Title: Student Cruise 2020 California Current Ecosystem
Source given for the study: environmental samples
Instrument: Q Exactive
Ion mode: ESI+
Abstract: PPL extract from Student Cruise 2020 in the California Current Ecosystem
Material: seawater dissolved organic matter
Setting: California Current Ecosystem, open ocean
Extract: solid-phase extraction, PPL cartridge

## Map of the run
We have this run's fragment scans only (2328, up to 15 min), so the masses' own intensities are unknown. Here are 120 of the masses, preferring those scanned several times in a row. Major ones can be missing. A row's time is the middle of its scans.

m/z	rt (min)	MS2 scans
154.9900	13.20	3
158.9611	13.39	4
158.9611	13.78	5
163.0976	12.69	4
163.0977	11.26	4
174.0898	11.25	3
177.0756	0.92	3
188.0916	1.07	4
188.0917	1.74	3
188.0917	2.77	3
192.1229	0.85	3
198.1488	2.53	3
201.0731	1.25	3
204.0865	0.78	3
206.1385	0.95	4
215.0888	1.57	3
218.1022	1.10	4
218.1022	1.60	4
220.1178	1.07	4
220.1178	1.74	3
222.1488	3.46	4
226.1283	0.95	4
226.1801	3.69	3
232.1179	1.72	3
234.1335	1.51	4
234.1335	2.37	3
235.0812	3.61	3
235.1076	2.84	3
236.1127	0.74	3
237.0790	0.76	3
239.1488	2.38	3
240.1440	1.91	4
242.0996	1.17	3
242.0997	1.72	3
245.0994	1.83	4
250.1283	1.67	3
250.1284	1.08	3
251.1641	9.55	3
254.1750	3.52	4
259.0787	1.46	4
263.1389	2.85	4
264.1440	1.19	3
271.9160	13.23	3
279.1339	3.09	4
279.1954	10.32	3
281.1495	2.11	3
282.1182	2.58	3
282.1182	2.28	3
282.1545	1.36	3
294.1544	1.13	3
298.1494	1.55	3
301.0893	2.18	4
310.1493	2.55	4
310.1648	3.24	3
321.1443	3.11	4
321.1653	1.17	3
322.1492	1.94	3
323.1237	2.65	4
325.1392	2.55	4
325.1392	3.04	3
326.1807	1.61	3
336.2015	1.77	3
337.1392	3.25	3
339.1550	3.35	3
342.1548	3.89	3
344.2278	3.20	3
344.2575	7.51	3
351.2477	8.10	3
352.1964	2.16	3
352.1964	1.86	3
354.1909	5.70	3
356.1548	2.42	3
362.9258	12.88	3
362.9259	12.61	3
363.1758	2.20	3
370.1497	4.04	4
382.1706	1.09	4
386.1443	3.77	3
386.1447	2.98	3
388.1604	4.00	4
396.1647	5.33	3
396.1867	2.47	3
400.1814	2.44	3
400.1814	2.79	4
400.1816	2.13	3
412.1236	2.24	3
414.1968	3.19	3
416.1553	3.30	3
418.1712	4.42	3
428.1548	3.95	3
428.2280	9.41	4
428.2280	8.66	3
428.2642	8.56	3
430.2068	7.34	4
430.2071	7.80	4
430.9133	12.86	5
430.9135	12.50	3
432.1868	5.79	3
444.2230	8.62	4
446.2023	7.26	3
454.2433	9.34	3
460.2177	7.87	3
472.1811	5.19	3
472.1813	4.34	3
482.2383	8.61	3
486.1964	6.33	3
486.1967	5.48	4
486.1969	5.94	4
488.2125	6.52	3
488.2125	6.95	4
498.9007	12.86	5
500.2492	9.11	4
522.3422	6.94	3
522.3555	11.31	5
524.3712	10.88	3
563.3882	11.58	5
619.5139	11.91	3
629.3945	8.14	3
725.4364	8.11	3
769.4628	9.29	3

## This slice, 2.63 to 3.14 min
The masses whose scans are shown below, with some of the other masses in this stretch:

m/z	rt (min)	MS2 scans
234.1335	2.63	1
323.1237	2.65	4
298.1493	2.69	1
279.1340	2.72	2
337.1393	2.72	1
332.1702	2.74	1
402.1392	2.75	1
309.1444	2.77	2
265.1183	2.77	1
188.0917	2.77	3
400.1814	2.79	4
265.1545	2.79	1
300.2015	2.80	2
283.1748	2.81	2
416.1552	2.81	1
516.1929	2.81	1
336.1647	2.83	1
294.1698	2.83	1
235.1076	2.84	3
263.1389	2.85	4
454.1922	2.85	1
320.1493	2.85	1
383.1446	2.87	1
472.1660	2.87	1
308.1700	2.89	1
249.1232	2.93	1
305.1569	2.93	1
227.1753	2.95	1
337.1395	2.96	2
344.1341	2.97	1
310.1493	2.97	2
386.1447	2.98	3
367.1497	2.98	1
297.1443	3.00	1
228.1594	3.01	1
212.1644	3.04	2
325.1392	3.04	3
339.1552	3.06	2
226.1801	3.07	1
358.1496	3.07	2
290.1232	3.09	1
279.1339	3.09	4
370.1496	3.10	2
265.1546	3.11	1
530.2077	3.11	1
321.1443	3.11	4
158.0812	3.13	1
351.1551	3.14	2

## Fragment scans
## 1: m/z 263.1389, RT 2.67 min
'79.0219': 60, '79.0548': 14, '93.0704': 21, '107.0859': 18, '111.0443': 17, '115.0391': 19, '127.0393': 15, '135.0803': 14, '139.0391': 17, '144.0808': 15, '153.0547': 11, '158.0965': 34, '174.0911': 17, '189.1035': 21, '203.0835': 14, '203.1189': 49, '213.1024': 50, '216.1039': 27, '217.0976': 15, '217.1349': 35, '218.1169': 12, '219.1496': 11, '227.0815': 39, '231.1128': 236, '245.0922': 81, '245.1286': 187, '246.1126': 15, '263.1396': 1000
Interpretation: The ion is C14H19N2O3+. Estimated probability 1.00.
Peaks:
- 263.1396 = C14H19N2O3+ precursor
- 246.1126 = C14H16NO3+ (loss of NH3)
- 245.1286 = C14H17N2O2+ (loss of H2O)
- 231.1128 = C13H15N2O2+ (loss of CH4O)
- 219.1496 = C13H19N2O+ (loss of CO2)
- 217.1349 = C13H17N2O+ (loss of CH2O2)
- 217.0976 = C12H13N2O2+ (loss of C2H6O)
- 213.1024 = C13H13N2O+
- 203.1189 = C12H15N2O+ (loss of C2H4O2)
- 189.1035 = C11H13N2O+ (loss of C3H6O2)
- 174.0911 = C11H12NO+ (loss of C3H7NO2)
- 158.0965 = C11H12N+
- 153.0547 = C8H9O3+
- 144.0808 = C10H10N+
- 139.0391 = C7H7O3+
- 135.0803 = C9H11O+
- 127.0393 = C6H7O3+
- 115.0391 = C5H7O3+
- 111.0443 = C6H7O2+
- 107.0859 = C8H11+
- 93.0704 = C7H9+
- 79.0548 = C6H7+

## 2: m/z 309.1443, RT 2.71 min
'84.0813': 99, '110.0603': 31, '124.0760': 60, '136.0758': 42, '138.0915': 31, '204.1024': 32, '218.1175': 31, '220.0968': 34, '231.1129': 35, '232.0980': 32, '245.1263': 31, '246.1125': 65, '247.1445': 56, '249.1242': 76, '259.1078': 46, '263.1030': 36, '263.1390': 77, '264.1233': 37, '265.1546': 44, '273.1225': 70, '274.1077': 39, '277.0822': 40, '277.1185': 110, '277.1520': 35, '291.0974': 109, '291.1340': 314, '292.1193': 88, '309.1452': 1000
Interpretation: The ion is C15H21N2O5+. Estimated probability 0.99.
Peaks:
- 309.1452 = C15H21N2O5+ precursor
- 292.1193 = C15H18NO5+ (loss of NH3)
- 291.1340 = C15H19N2O4+ (loss of H2O)
- 277.1185 = C14H17N2O4+ (loss of CH4O)
- 274.1077 = C15H16NO4+ (loss of H2O + NH3)
- 265.1546 = C14H21N2O3+ (loss of CO2)
- 264.1233 = C14H18NO4+ (loss of CH3NO)
- 263.1390 = C14H19N2O3+ (loss of CH2O2)
- 263.1030 = C13H15N2O4+ (loss of C2H6O)
- 259.1078 = C14H15N2O3+
- 249.1242 = C13H17N2O3+ (loss of C2H4O2)
- 247.1445 = C14H19N2O2+ (loss of CH2O3)
- 246.1125 = C14H16NO3+ (loss of CH5NO2)
- 232.0980 = C13H14NO3+ (loss of C2H7NO2)
- 231.1129 = C13H15N2O2+ (loss of C2H6O3)
- 220.0968 = C12H14NO3+ (loss of C3H7NO2)
- 218.1175 = C13H16NO2+ (loss of C2H5NO3)
- 204.1024 = C12H14NO2+
- 138.0915 = C8H12NO+
- 136.0758 = C8H10NO+
- 124.0760 = C7H10NO+
- 110.0603 = C6H8NO+
- 84.0813 = C5H10N+

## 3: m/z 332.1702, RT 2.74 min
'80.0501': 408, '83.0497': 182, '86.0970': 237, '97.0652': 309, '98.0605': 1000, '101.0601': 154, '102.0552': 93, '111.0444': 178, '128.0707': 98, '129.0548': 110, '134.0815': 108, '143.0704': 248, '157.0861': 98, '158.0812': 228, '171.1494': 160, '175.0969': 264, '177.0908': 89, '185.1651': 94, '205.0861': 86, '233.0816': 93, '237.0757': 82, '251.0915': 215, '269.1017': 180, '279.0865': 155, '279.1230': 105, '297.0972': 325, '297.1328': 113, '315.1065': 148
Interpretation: The ion is C15H26NO7+. Estimated probability 0.97.
Peaks:
- 279.1230 = C15H19O5+ (loss of 2 H2O + NH3)
- 251.0915 = C13H15O5+
- 237.0757 = C12H13O5+
- 233.0816 = C13H13O4+
- 205.0861 = C12H13O3+
- 177.0908 = C11H13O2+
- 175.0969 = C8H15O4+
- 158.0812 = C7H12NO3+
- 157.0861 = C8H13O3+
- 143.0704 = C7H11O3+
- 134.0815 = C5H12NO3+
- 129.0548 = C6H9O3+
- 128.0707 = C6H10NO2+
- 111.0444 = C6H7O2+
- 102.0552 = C4H8NO2+
- 101.0601 = C5H9O2+
- 98.0605 = C5H8NO+
- 97.0652 = C6H9O+
- 86.0970 = C5H12N+
- 83.0497 = C5H7O+
- 80.0501 = C5H6N+

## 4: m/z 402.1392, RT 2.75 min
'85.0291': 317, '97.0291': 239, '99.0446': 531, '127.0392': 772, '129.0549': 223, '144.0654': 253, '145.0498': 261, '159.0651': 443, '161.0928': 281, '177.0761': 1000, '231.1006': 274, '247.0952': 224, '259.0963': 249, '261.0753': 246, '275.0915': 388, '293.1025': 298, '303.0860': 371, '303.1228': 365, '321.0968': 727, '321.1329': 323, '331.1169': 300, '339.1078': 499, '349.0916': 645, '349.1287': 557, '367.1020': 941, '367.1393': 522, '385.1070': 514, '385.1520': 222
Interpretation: The ion is C17H24NO10+. Estimated probability 0.97.
Peaks:
- 339.1078 = C16H19O8+ (loss of CH5NO2)
- 321.0968 = C16H17O7+
- 293.1025 = C15H17O6+
- 275.0915 = C15H15O5+
- 259.0963 = C15H15O4+
- 177.0761 = C7H13O5+
- 159.0651 = C7H11O4+
- 145.0498 = C6H9O4+
- 129.0549 = C6H9O3+
- 127.0392 = C6H7O3+
- 99.0446 = C5H7O2+
- 97.0291 = C5H5O2+
- 85.0291 = C4H5O2+

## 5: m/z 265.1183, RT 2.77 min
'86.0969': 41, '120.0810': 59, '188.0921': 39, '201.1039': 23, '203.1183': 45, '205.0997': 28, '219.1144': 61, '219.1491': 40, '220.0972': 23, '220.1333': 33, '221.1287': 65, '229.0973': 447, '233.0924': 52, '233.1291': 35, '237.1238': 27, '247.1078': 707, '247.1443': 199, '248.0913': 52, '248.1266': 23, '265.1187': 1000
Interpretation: The ion is C13H17N2O4+. Estimated probability 1.00.
Peaks:
- 265.1187 = C13H17N2O4+ precursor
- 247.1078 = C13H15N2O3+ (loss of H2O)
- 233.0924 = C12H13N2O3+ (loss of CH4O)
- 229.0973 = C13H13N2O2+ (loss of 2 H2O)
- 221.1287 = C12H17N2O2+ (loss of CO2)
- 219.1144 = C12H15N2O2+ (loss of CH2O2)
- 203.1183 = C12H15N2O+ (loss of CH2O3)
- 188.0921 = C8H14NO4+ (loss of C5H3N)
- 120.0810 = C8H10N+
- 86.0969 = C5H12N+

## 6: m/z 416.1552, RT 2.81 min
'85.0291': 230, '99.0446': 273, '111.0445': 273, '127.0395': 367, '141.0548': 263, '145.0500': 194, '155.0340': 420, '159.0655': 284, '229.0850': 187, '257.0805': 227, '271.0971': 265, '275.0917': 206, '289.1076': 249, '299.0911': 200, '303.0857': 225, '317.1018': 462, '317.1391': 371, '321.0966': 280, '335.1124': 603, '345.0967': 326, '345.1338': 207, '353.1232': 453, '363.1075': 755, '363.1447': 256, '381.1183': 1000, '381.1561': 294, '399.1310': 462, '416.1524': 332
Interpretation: Likely formula C18H22O10 ([M+NH4]+, ion C18H26NO10+). Estimated probability 0.91.
Peaks:
- 416.1524 = C18H26NO10+ precursor
- 381.1183 = C18H21O9+ (loss of H2O + NH3)
- 363.1075 = C18H19O8+ (loss of 2 H2O + NH3)
- 353.1232 = C17H21O8+ (loss of CH5NO2)
- 289.1076 = C16H17O5+
- 275.0917 = C15H15O5+
- 271.0971 = C16H15O4+
- 159.0655 = C7H11O4+
- 155.0340 = C7H7O4+
- 145.0500 = C6H9O4+
- 141.0548 = C7H9O3+
- 127.0395 = C6H7O3+
- 111.0445 = C6H7O2+
- 99.0446 = C5H7O2+
- 85.0291 = C4H5O2+

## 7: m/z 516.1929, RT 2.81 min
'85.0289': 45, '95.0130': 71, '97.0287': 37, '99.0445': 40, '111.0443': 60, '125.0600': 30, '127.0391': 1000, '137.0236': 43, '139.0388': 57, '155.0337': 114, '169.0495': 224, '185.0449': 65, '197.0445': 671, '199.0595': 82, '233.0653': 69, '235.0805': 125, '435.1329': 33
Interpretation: Fragments with one fitting formula: 127.0391 C6H7O3+, 111.0443 C6H7O2+, 95.0130 C5H3O2+.

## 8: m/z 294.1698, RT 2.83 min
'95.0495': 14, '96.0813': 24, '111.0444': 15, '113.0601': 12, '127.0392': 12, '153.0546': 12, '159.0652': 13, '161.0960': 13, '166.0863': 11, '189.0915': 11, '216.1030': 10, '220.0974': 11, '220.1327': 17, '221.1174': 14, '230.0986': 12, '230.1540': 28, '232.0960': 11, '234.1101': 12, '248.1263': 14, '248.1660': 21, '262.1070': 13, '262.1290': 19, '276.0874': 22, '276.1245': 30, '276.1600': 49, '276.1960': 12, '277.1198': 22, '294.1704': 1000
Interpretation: The ion is C16H24NO4+. Estimated probability 0.95.
Peaks:
- 294.1704 = C16H24NO4+ precursor
- 276.1600 = C16H22NO3+ (loss of H2O)
- 248.1660 = C15H22NO2+ (loss of CH2O2)
- 230.1540 = C15H20NO+ (loss of CH2O2 + H2O)
- 221.1174 = C13H17O3+ (loss of C3H7NO)
- 220.0974 = C12H14NO3+ (loss of C4H10O)
- 216.1030 = C13H14NO2+
- 189.0915 = C12H13O2+
- 166.0863 = C9H12NO2+
- 161.0960 = C11H13O+
- 159.0652 = C7H11O4+
- 153.0546 = C8H9O3+
- 127.0392 = C6H7O3+
- 113.0601 = C6H9O2+
- 111.0444 = C6H7O2+
- 96.0813 = C6H10N+
- 95.0495 = C6H7O+

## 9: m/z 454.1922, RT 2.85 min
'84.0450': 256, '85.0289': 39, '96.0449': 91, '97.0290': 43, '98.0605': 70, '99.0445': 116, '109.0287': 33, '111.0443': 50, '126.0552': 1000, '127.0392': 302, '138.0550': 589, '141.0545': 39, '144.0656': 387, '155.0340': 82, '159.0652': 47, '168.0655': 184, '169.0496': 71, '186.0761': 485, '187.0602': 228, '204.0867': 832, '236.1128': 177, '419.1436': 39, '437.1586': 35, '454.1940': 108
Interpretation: Likely formula C18H31NO12 ([M+H]+, ion C18H32NO12+). Estimated probability 0.99. Likely class: Organooxygen compounds.
Peaks:
- 454.1940 = C18H32NO12+ precursor
- 236.1128 = C9H18NO6+
- 204.0867 = C8H14NO5+
- 187.0602 = C8H11O5+
- 186.0761 = C8H12NO4+
- 169.0496 = C8H9O4+
- 168.0655 = C8H10NO3+
- 159.0652 = C7H11O4+
- 155.0340 = C7H7O4+
- 144.0656 = C6H10NO3+
- 138.0550 = C7H8NO2+
- 127.0392 = C6H7O3+
- 126.0552 = C6H8NO2+
- 111.0443 = C6H7O2+
- 99.0445 = C5H7O2+
- 98.0605 = C5H8NO+
- 97.0290 = C5H5O2+
- 96.0449 = C5H6NO+
- 84.0450 = C4H6NO+

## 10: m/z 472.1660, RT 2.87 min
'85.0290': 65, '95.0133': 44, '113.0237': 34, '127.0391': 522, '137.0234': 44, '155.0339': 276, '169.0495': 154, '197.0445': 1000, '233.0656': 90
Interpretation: Likely formula C17H26O14 ([M+NH4]+, ion C17H30NO14+). Estimated probability 0.97.
Peaks:
- 233.0656 = C9H13O7+
- 197.0445 = C9H9O5+
- 169.0495 = C8H9O4+
- 155.0339 = C7H7O4+
- 137.0234 = C7H5O3+
- 127.0391 = C6H7O3+
- 95.0133 = C5H3O2+
- 85.0290 = C4H5O2+

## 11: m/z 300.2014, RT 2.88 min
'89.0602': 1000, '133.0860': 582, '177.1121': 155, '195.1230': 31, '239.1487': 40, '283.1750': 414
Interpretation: [M+NH4]+ of C12H26O7: Hexaethylene glycol, OCCOCCOCCOCCOCCOCCO. Estimated probability 0.95. Likely class: Organooxygen compounds.
Candidates for C12H26O7 [M+NH4]+, with the chance of each:
- 95% Hexaethylene glycol, OCCOCCOCCOCCOCCOCCO
- 5% other
Peaks:
- 283.1750 = C12H27O7+ (loss of NH3)
- 239.1487 = C10H23O6+ (loss of C2H7NO)
- 133.0860 = C6H13O3+
- 89.0602 = C4H9O2+

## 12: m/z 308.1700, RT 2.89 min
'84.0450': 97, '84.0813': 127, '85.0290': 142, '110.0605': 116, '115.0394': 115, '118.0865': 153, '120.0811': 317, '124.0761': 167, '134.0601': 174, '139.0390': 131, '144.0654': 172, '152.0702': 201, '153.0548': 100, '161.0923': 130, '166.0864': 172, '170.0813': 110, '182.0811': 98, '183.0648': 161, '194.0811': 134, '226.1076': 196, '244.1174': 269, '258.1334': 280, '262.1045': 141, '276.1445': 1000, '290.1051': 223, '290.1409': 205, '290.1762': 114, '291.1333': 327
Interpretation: The ion is C13H26NO7+. Another ion of the same compound would help confirm this. Estimated probability 0.91.
Peaks:
- 276.1445 = C12H22NO6+ (loss of CH4O)
- 258.1334 = C12H20NO5+
- 226.1076 = C11H16NO4+
- 194.0811 = C10H12NO3+
- 166.0864 = C9H12NO2+
- 153.0548 = C8H9O3+
- 152.0702 = C8H10NO2+
- 144.0654 = C6H10NO3+
- 139.0390 = C7H7O3+
- 134.0601 = C8H8NO+
- 124.0761 = C7H10NO+
- 120.0811 = C8H10N+
- 118.0865 = C5H12NO2+
- 115.0394 = C5H7O3+
- 110.0605 = C6H8NO+
- 85.0290 = C4H5O2+
- 84.0813 = C5H10N+
- 84.0450 = C4H6NO+

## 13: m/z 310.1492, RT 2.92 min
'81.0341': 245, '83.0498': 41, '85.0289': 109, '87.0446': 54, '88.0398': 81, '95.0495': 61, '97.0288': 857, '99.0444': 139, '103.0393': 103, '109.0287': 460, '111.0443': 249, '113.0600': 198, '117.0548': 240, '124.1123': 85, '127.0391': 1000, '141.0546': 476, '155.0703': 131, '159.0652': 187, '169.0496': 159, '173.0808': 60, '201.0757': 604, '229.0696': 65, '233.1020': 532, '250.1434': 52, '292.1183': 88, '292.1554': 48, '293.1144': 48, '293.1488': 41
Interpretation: Likely formula C12H20O8 ([M+NH4]+, ion C12H24NO8+). Estimated probability 0.93.
Peaks:
- 233.1020 = C10H17O6+ (loss of C2H7NO2)
- 201.0757 = C9H13O5+
- 173.0808 = C8H13O4+
- 169.0496 = C8H9O4+
- 159.0652 = C7H11O4+
- 155.0703 = C8H11O3+
- 141.0546 = C7H9O3+
- 127.0391 = C6H7O3+
- 117.0548 = C5H9O3+
- 113.0600 = C6H9O2+
- 111.0443 = C6H7O2+
- 109.0287 = C6H5O2+
- 103.0393 = C4H7O3+
- 99.0444 = C5H7O2+
- 97.0288 = C5H5O2+
- 95.0495 = C6H7O+
- 87.0446 = C4H7O2+
- 85.0289 = C4H5O2+
- 83.0498 = C5H7O+
- 81.0341 = C5H5O+

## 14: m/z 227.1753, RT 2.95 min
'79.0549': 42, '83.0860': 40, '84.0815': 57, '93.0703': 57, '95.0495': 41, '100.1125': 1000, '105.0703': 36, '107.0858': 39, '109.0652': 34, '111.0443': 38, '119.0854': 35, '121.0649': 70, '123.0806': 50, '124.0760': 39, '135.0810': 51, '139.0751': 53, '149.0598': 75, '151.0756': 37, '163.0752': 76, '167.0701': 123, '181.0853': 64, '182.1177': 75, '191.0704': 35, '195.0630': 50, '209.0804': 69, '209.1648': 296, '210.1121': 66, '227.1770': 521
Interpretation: The ion is C12H23N2O2+. Estimated probability 0.94.
Peaks:
- 227.1770 = C12H23N2O2+ precursor
- 209.1648 = C12H21N2O+ (loss of H2O)
- 182.1177 = C10H16NO2+ (loss of C2H7N)
- 139.0751 = C8H11O2+ (loss of C4H12N2)
- 135.0810 = C9H11O+
- 123.0806 = C8H11O+
- 121.0649 = C8H9O+
- 100.1125 = C6H14N+
- 95.0495 = C6H7O+
- 93.0703 = C7H9+
- 84.0815 = C5H10N+
- 79.0549 = C6H7+

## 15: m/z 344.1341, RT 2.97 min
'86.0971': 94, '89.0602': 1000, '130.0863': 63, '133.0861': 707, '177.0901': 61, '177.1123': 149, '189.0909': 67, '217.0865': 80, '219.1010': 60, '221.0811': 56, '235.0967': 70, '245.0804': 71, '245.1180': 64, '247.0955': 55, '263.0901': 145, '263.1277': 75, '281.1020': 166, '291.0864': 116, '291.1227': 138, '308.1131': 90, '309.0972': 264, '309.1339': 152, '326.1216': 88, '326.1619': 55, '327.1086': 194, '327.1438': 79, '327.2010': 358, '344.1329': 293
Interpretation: Likely formula C15H18O8 ([M+NH4]+, ion C15H22NO8+). Estimated probability 0.98.
Peaks:
- 344.1329 = C15H22NO8+ precursor
- 327.1086 = C15H19O8+ (loss of NH3)
- 309.0972 = C15H17O7+ (loss of H2O + NH3)
- 308.1131 = C15H18NO6+ (loss of 2 H2O)
- 291.0864 = C15H15O6+ (loss of 2 H2O + NH3)
- 281.1020 = C14H17O6+ (loss of CH5NO2)
- 235.0967 = C13H15O4+
- 221.0811 = C12H13O4+
- 217.0865 = C13H13O3+
- 189.0909 = C12H13O2+
- 177.1123 = C8H17O4+
- 133.0861 = C6H13O3+
- 89.0602 = C4H9O2+

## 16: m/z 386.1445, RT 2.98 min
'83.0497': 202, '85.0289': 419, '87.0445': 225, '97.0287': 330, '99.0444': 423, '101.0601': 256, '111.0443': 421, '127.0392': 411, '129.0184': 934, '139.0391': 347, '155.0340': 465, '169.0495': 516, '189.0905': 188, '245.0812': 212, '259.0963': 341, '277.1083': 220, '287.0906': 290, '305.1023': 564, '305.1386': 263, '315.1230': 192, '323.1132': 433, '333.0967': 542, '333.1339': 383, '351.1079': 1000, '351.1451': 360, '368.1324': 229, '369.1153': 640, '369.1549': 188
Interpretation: Likely formula C17H20O9 ([M+NH4]+, ion C17H24NO9+). Estimated probability 0.95.
Peaks:
- 351.1079 = C17H19O8+ (loss of H2O + NH3)
- 323.1132 = C16H19O7+ (loss of CH5NO2)
- 305.1023 = C16H17O6+
- 277.1083 = C15H17O5+
- 259.0963 = C15H15O4+
- 245.0812 = C14H13O4+
- 169.0495 = C8H9O4+
- 155.0340 = C7H7O4+
- 139.0391 = C7H7O3+
- 129.0184 = C5H5O4+
- 127.0392 = C6H7O3+
- 111.0443 = C6H7O2+
- 101.0601 = C5H9O2+
- 99.0444 = C5H7O2+
- 97.0287 = C5H5O2+
- 87.0445 = C4H7O2+
- 85.0289 = C4H5O2+
- 83.0497 = C5H7O+

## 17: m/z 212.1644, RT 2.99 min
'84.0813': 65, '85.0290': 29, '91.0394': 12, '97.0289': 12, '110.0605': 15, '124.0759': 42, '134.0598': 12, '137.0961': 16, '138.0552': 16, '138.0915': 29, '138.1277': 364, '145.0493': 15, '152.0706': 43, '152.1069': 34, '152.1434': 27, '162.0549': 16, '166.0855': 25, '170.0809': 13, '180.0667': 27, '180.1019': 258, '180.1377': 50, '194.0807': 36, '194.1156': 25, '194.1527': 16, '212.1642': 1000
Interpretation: The ion is C12H22NO2+. Estimated probability 1.00.
Peaks:
- 212.1642 = C12H22NO2+ precursor
- 152.1434 = C10H18N+ (loss of C2H4O2)
- 152.1069 = C9H14NO+ (loss of C3H8O)
- 138.1277 = C9H16N+ (loss of C3H6O2)
- 138.0915 = C8H12NO+ (loss of C4H10O)
- 137.0961 = C9H13O+ (loss of C3H9NO)
- 124.0759 = C7H10NO+ (loss of C5H12O)
- 110.0605 = C6H8NO+
- 85.0290 = C4H5O2+
- 84.0813 = C5H10N+

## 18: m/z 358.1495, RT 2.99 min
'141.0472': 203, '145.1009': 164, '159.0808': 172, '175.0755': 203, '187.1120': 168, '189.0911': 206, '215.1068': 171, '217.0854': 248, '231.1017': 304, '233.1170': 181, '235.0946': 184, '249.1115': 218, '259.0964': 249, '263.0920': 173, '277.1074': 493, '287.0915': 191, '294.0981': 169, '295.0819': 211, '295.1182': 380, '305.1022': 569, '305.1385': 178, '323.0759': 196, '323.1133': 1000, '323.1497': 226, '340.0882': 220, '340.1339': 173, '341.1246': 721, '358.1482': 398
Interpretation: Likely formula C16H20O8 ([M+NH4]+, ion C16H24NO8+). Estimated probability 0.95.
Peaks:
- 358.1482 = C16H24NO8+ precursor
- 341.1246 = C16H21O8+ (loss of NH3)
- 323.1133 = C16H19O7+ (loss of H2O + NH3)
- 305.1022 = C16H17O6+ (loss of 2 H2O + NH3)
- 295.1182 = C15H19O6+ (loss of CH5NO2)
- 295.0819 = C14H15O7+
- 294.0981 = C14H16NO6+
- 287.0915 = C16H15O5+
- 277.1074 = C15H17O5+
- 263.0920 = C14H15O5+
- 259.0964 = C15H15O4+
- 233.1170 = C14H17O3+
- 231.1017 = C14H15O3+
- 215.1068 = C14H15O2+
- 189.0911 = C12H13O2+
- 187.1120 = C13H15O+
- 175.0755 = C11H11O2+
- 159.0808 = C11H11O+
- 145.1009 = C11H13+

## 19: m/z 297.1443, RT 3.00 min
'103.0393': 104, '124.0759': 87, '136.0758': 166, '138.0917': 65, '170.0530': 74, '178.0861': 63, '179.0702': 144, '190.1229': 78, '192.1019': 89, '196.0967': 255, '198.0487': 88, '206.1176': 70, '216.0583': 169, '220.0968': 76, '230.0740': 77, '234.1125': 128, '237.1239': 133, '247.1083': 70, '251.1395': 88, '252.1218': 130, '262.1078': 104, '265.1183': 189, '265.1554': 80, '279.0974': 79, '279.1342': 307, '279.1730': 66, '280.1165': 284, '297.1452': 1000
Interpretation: The ion is C14H21N2O5+. Estimated probability 0.98.
Peaks:
- 297.1452 = C14H21N2O5+ precursor
- 279.1342 = C14H19N2O4+ (loss of H2O)
- 265.1183 = C13H17N2O4+ (loss of CH4O)
- 262.1078 = C14H16NO4+ (loss of H2O + NH3)
- 251.1395 = C13H19N2O3+ (loss of CH2O2)
- 247.1083 = C13H15N2O3+
- 237.1239 = C12H17N2O3+ (loss of C2H4O2)
- 234.1125 = C13H16NO3+ (loss of CH5NO2)
- 220.0968 = C12H14NO3+ (loss of C2H7NO2)
- 206.1176 = C12H16NO2+ (loss of C2H5NO3)
- 196.0967 = C10H14NO3+
- 192.1019 = C11H14NO2+
- 190.1229 = C12H16NO+
- 179.0702 = C10H11O3+
- 178.0861 = C10H12NO2+
- 138.0917 = C8H12NO+
- 136.0758 = C8H10NO+
- 124.0759 = C7H10NO+
- 103.0393 = C4H7O3+

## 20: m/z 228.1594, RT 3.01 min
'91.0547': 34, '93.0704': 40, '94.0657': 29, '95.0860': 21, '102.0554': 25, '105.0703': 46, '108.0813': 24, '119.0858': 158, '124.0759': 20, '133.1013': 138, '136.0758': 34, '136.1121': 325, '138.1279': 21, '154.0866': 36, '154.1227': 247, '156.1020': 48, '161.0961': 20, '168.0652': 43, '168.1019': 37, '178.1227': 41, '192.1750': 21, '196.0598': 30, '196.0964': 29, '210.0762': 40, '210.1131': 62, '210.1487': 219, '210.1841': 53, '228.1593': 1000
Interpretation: Likely formula C12H21NO3 ([M+H]+, ion C12H22NO3+). Estimated probability 0.95.
Peaks:
- 228.1593 = C12H22NO3+ precursor
- 210.1487 = C12H20NO2+ (loss of H2O)
- 178.1227 = C11H16NO+
- 168.1019 = C9H14NO2+ (loss of C3H8O)
- 161.0961 = C11H13O+
- 156.1020 = C8H14NO2+ (loss of C4H8O)
- 154.1227 = C9H16NO+ (loss of C3H6O2)
- 154.0866 = C8H12NO2+ (loss of C4H10O)
- 138.1279 = C9H16N+ (loss of C3H6O3)
- 136.1121 = C9H14N+ (loss of C3H8O3)
- 133.1013 = C10H13+
- 124.0759 = C7H10NO+
- 119.0858 = C9H11+
- 108.0813 = C7H10N+
- 105.0703 = C8H9+
- 102.0554 = C4H8NO2+
- 95.0860 = C7H11+
- 94.0657 = C6H8N+
- 93.0704 = C7H9+
- 91.0547 = C7H7+

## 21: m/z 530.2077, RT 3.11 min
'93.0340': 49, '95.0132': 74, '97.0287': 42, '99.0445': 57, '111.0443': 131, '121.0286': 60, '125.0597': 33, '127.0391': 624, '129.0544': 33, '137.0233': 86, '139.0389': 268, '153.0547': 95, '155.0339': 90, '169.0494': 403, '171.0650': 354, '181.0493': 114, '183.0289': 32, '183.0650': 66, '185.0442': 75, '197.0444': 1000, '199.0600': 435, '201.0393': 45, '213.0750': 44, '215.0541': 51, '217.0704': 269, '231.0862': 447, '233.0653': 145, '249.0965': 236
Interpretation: Likely formula C20H32O15 ([M+NH4]+, ion C20H36NO15+). Estimated probability 0.99.
Peaks:
- 233.0653 = C9H13O7+
- 231.0862 = C10H15O6+
- 217.0704 = C9H13O6+
- 201.0393 = C8H9O6+
- 199.0600 = C9H11O5+
- 197.0444 = C9H9O5+
- 185.0442 = C8H9O5+
- 183.0650 = C9H11O4+
- 181.0493 = C9H9O4+
- 171.0650 = C8H11O4+
- 169.0494 = C8H9O4+
- 155.0339 = C7H7O4+
- 153.0547 = C8H9O3+
- 139.0389 = C7H7O3+
- 137.0233 = C7H5O3+
- 127.0391 = C6H7O3+
- 121.0286 = C7H5O2+
- 111.0443 = C6H7O2+
- 99.0445 = C5H7O2+
- 97.0287 = C5H5O2+
- 95.0132 = C5H3O2+
- 93.0340 = C6H5O+

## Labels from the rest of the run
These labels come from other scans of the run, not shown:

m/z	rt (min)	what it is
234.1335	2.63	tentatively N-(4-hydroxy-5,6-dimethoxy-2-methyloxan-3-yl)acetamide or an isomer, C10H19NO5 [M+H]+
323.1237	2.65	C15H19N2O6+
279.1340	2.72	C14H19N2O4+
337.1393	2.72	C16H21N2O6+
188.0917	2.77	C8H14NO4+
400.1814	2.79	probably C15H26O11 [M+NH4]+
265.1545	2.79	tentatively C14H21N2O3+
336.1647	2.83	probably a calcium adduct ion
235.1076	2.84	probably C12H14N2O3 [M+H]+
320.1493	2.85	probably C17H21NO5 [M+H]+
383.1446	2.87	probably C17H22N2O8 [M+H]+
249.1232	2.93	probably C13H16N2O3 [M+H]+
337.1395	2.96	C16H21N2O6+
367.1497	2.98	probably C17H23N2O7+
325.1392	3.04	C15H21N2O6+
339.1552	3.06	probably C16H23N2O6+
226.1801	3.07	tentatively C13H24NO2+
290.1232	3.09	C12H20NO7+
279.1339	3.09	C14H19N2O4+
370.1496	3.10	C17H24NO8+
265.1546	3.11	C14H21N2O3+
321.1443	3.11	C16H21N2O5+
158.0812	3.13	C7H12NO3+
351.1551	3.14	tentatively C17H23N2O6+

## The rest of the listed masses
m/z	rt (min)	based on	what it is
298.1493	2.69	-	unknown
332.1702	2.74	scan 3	C15H26NO7+
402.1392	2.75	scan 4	C17H24NO10+
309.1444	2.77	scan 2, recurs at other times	C15H21N2O5+ (perhaps background, or a peak's tail)
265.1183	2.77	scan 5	C13H17N2O4+
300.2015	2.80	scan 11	Hexaethylene glycol, C12H26O7 [M+NH4]+, usually a lab contaminant
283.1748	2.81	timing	probably [M+H]+ of the molecule that gives 300.2015 (Hexaethylene glycol), usually a lab contaminant
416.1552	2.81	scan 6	probably C18H22O10 [M+NH4]+
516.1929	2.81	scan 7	unknown
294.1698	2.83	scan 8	C16H24NO4+
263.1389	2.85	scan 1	C14H19N2O3+
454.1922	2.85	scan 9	probably C18H31NO12 [M+H]+
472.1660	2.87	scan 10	probably C17H26O14 [M+NH4]+
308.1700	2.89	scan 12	probably C13H26NO7+, in a PEG-type series, so probably a contaminant
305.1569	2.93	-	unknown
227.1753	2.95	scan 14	C12H23N2O2+
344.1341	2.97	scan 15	probably C15H18O8 [M+NH4]+
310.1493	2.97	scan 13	probably C12H20O8 [M+NH4]+
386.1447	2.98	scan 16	probably C17H20O9 [M+NH4]+
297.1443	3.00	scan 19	C14H21N2O5+
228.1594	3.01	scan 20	probably C12H21NO3 [M+H]+
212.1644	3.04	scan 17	C12H22NO2+
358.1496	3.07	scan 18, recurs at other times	probably C16H20O8 [M+NH4]+ (perhaps background, or a peak's tail)
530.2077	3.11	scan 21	probably C20H32O15 [M+NH4]+

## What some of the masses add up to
- At 2.80 min, 2 masses probably come from one molecule, Hexaethylene glycol (C12H26O7), usually a lab contaminant: 300.2015 [M+NH4]+ and 283.1748 [M+H]+.